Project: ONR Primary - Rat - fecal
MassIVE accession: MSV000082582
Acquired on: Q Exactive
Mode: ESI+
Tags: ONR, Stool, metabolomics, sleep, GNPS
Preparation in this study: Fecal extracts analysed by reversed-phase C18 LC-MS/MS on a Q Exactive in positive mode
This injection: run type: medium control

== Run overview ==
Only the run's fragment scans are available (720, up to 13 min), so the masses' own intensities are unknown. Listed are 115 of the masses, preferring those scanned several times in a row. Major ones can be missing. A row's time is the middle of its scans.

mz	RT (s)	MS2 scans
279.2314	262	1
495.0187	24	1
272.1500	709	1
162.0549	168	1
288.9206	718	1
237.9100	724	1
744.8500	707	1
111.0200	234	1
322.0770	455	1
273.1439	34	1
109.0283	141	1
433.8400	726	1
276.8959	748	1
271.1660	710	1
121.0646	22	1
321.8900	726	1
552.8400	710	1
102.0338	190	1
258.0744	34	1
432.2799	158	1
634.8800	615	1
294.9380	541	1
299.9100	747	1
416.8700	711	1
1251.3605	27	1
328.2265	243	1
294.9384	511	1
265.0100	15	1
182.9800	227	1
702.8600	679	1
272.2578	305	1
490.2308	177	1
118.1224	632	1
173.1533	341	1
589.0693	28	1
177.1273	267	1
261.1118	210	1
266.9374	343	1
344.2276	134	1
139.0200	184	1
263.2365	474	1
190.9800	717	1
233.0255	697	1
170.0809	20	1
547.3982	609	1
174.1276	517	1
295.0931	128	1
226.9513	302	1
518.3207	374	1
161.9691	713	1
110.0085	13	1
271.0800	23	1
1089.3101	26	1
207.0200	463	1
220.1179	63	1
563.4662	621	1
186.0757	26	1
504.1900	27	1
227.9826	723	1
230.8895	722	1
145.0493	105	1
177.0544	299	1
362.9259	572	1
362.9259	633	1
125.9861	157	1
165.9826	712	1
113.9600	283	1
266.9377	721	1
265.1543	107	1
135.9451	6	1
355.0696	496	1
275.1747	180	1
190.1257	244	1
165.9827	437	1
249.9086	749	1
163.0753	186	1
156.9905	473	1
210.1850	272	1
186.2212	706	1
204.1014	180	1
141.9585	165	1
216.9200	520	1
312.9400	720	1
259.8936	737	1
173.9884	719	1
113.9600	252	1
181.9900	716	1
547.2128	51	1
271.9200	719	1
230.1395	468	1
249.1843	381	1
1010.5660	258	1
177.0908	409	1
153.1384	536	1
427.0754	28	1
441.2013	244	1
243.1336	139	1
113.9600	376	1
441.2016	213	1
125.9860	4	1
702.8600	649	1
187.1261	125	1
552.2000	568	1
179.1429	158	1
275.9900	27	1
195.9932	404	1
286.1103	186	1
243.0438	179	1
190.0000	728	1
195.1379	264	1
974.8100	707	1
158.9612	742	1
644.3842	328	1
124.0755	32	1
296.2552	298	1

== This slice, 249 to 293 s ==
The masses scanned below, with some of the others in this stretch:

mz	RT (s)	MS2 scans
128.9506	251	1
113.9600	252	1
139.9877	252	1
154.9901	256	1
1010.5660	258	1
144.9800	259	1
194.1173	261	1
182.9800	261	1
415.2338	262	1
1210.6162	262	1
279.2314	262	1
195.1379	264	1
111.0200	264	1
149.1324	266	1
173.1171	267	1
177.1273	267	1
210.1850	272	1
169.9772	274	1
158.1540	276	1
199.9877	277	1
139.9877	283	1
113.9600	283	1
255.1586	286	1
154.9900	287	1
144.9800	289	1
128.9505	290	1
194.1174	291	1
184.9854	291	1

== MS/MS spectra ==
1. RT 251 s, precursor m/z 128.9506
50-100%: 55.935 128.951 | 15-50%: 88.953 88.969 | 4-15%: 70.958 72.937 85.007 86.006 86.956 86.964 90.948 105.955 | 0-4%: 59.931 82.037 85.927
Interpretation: Reads as inorganic or metal-containing ion. (p = 0.80)

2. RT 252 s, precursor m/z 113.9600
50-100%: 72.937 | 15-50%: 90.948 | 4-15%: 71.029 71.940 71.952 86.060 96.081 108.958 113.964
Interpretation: Reads as inorganic or metal-containing ion. (p = 0.80)

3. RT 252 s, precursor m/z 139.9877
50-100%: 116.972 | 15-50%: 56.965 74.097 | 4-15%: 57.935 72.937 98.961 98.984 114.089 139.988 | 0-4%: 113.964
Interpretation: Reads as inorganic or metal-containing ion. (p = 0.80)

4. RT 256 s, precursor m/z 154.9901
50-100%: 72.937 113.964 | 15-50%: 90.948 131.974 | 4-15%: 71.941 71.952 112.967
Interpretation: Reads as inorganic or metal-containing ion. (p = 0.80)

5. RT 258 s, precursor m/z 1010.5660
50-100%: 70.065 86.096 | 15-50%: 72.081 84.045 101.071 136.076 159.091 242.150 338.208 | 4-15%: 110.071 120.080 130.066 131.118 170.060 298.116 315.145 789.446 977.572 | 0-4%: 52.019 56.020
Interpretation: C49H76N11O12+; most likely C49H75N11O12 as [M+H]+. No structure assigned. (p = 0.73).
Peak assignments: 789.446: C33H61N10O12+ | 298.116: C12H12N9O+ | 242.150: C11H20N3O3+ | 170.060: C11H8NO+ | 159.091: C10H11N2+ | 136.076: C8H10NO+ | 131.118: C6H15N2O+ | 130.066: C9H8N+ | 120.080: C8H10N+ | 110.071: C5H8N3+ | 101.071: C4H9N2O+ | 86.096: C5H12N+ | 84.045: C4H6NO+ | 72.081: C4H10N+ | 70.065: C4H8N+

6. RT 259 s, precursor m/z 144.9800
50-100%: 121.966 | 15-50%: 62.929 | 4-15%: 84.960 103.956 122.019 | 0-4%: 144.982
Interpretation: Reads as inorganic or metal-containing ion. (p = 0.80)

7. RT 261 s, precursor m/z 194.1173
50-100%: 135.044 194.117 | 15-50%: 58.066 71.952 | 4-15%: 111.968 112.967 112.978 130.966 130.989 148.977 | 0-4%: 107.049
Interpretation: C11H16NO2+; most likely C11H16NO2 as [M]+. No structure assigned. (p = 0.80).
Peak assignments: 194.117: precursor | 135.044: C8H7O2+ loss of C3H9N | 58.066: C3H8N+ loss of C8H8O2
Candidates for C11H16NO2 [M]+, with the chance of each: (4-carboxyphenyl)methyl-trimethylazanium, C[N+](C)(C)Cc1ccc(C(=O)O)cc1: 0.48 | (3-carboxyphenyl)methyl-trimethylazanium, C[N+](C)(C)Cc1cccc(C(=O)O)c1: 0.03 | none of these: 0.49

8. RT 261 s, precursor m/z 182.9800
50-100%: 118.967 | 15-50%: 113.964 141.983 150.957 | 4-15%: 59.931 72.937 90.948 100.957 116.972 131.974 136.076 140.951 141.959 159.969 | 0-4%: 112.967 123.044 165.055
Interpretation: Reads as inorganic or metal-containing ion. (p = 0.80)

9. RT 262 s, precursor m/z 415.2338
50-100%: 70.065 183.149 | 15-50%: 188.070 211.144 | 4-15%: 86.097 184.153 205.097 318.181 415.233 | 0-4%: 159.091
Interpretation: C22H31N4O4+; most likely C22H30N4O4 as [M+H]+. No structure assigned. (p = 1.00).
Peak assignments: 415.233: precursor | 318.181: C17H24N3O3+ loss of C5H7NO | 211.144: C11H19N2O2+ | 205.097: C11H13N2O2+ | 188.070: C11H10NO2+ | 183.149: C10H19N2O+ | 86.097: C5H12N+ | 70.065: C4H8N+
Candidates for C22H30N4O4 [M+H]+, with the chance of each: CC(C)CC(NC(=O)C1CCCN1)C(=O)NC(Cc1c[nH]c2ccccc12)C(=O)O: 0.23 | CCC(C)C(NC(=O)C1CCCN1)C(=O)NC(Cc1c[nH]c2ccccc12)C(=O)O: 0.10 | none of these: 0.67

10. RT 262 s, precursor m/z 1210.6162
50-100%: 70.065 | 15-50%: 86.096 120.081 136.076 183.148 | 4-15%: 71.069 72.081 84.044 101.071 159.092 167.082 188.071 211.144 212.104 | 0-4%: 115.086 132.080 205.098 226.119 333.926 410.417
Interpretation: No annotation.

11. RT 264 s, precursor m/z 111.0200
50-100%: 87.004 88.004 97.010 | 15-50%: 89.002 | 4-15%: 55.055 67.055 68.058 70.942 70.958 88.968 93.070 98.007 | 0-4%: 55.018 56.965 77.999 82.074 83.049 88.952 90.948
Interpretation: No confident match or formula.

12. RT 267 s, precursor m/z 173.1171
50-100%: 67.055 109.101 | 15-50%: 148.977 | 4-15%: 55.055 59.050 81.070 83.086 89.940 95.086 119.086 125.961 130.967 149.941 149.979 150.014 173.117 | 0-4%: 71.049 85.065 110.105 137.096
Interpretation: C9H17O3+; most likely C9H16O3 as [M+H]+. No structure assigned. (p = 0.88).
Peak assignments: 173.117: precursor | 119.086: C9H11+ loss of 3 H2O | 109.101: C8H13+ loss of CH2O2 + H2O | 95.086: C7H11+ loss of C2H6O3 | 83.086: C6H11+ loss of C3H6O3 | 81.070: C6H9+ loss of C3H8O3 | 67.055: C5H7+ loss of C4H10O3 | 59.050: C3H7O+ loss of C6H10O2 | 55.055: C4H7+ loss of C5H10O3

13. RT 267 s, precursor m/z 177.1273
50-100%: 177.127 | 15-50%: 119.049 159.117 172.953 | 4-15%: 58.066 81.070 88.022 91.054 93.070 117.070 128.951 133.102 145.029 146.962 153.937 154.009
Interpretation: The ion is C12H17O+.

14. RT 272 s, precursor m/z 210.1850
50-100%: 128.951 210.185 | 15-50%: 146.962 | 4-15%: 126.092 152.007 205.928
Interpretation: Reads as inorganic or metal-containing ion. A better scan would help confirm this. (p = 0.78)

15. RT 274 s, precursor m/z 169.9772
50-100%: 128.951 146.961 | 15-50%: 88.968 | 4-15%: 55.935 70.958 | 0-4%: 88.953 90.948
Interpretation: Reads as inorganic or metal-containing ion. (p = 0.80)

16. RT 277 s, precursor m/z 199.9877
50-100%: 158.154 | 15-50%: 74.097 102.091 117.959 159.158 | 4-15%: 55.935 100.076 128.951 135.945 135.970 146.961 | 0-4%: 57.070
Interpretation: Reads as inorganic or metal-containing ion. (p = 0.80)

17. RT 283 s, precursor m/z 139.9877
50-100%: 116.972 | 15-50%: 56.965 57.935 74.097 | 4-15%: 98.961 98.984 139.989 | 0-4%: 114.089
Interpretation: Reads as inorganic or metal-containing ion. (p = 0.80)

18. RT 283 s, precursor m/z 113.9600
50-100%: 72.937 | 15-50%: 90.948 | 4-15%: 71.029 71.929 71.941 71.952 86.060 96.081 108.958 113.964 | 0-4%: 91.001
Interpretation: Reads as inorganic or metal-containing ion. (p = 0.80)

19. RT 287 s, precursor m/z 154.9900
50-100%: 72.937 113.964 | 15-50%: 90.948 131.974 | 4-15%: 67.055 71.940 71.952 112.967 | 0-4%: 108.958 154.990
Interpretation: Reads as inorganic or metal-containing ion. (p = 0.80)

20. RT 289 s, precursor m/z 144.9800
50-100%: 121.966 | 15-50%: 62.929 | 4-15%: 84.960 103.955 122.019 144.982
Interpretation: Reads as inorganic or metal-containing ion. (p = 0.80)

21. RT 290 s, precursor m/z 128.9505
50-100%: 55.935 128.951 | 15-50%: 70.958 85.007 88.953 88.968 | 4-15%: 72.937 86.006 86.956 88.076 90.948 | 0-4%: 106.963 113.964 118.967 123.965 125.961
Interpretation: Reads as inorganic or metal-containing ion. (p = 0.80)

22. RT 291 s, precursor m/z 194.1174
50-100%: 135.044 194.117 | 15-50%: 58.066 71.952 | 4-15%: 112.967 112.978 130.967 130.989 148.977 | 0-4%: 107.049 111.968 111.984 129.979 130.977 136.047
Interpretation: C11H16NO2+; most likely C11H16NO2 as [M]+. No structure assigned. (p = 0.80).
Peak assignments: 194.117: precursor | 135.044: C8H7O2+ loss of C3H9N | 107.049: C7H7O+ loss of C4H9NO | 58.066: C3H8N+ loss of C8H8O2
Candidates for C11H16NO2 [M]+, with the chance of each: (4-carboxyphenyl)methyl-trimethylazanium, C[N+](C)(C)Cc1ccc(C(=O)O)cc1: 0.48 | (3-carboxyphenyl)methyl-trimethylazanium, C[N+](C)(C)Cc1cccc(C(=O)O)c1: 0.03 | none of these: 0.49

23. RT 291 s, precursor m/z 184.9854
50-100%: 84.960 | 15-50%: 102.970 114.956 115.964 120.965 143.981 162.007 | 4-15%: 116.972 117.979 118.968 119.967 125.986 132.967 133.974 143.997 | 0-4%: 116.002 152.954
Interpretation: Reads as inorganic or metal-containing ion. (p = 0.80)

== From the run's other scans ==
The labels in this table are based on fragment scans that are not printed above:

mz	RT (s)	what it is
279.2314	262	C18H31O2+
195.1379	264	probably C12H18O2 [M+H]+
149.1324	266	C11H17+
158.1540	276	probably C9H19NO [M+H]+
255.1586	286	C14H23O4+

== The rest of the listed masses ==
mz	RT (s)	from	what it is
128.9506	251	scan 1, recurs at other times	probably an inorganic or metal-containing ion (perhaps background, or a peak's tail)
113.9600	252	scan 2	probably an inorganic or metal-containing ion
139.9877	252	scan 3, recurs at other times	probably an inorganic or metal-containing ion (perhaps background, or a peak's tail)
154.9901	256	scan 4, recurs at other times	probably an inorganic or metal-containing ion (perhaps background, or a peak's tail)
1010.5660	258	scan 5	probably C49H75N11O12 [M+H]+
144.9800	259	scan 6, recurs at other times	probably an inorganic or metal-containing ion (perhaps background, or a peak's tail)
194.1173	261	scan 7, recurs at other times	probably C11H16NO2 [M]+ (perhaps background, or a peak's tail)
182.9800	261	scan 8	probably an inorganic or metal-containing ion
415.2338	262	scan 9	probably C22H30N4O4 [M+H]+
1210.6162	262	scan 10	unknown
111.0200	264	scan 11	unknown
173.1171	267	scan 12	probably C9H16O3 [M+H]+
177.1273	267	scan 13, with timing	probably [M+H-H2O]+ of the molecule that gives 195.1379 (C12H18O2)
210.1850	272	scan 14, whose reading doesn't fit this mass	unknown
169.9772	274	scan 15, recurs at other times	probably an inorganic or metal-containing ion (perhaps background, or a peak's tail)
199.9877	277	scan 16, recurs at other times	probably an inorganic or metal-containing ion (perhaps background, or a peak's tail)
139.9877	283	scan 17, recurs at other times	probably an inorganic or metal-containing ion (perhaps background, or a peak's tail)
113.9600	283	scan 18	probably an inorganic or metal-containing ion
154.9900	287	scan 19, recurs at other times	probably an inorganic or metal-containing ion (perhaps background, or a peak's tail)
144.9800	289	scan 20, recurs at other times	probably an inorganic or metal-containing ion (perhaps background, or a peak's tail)
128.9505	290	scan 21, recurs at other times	probably an inorganic or metal-containing ion (perhaps background, or a peak's tail)
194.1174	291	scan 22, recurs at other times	probably C11H16NO2 [M]+ (perhaps background, or a peak's tail)
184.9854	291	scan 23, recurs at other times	probably an inorganic or metal-containing ion (perhaps background, or a peak's tail)

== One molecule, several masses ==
- At 264 s, 2 masses probably come from one molecule, C12H18O2: 195.1379 [M+H]+ and 177.1273 [M+H-H2O]+.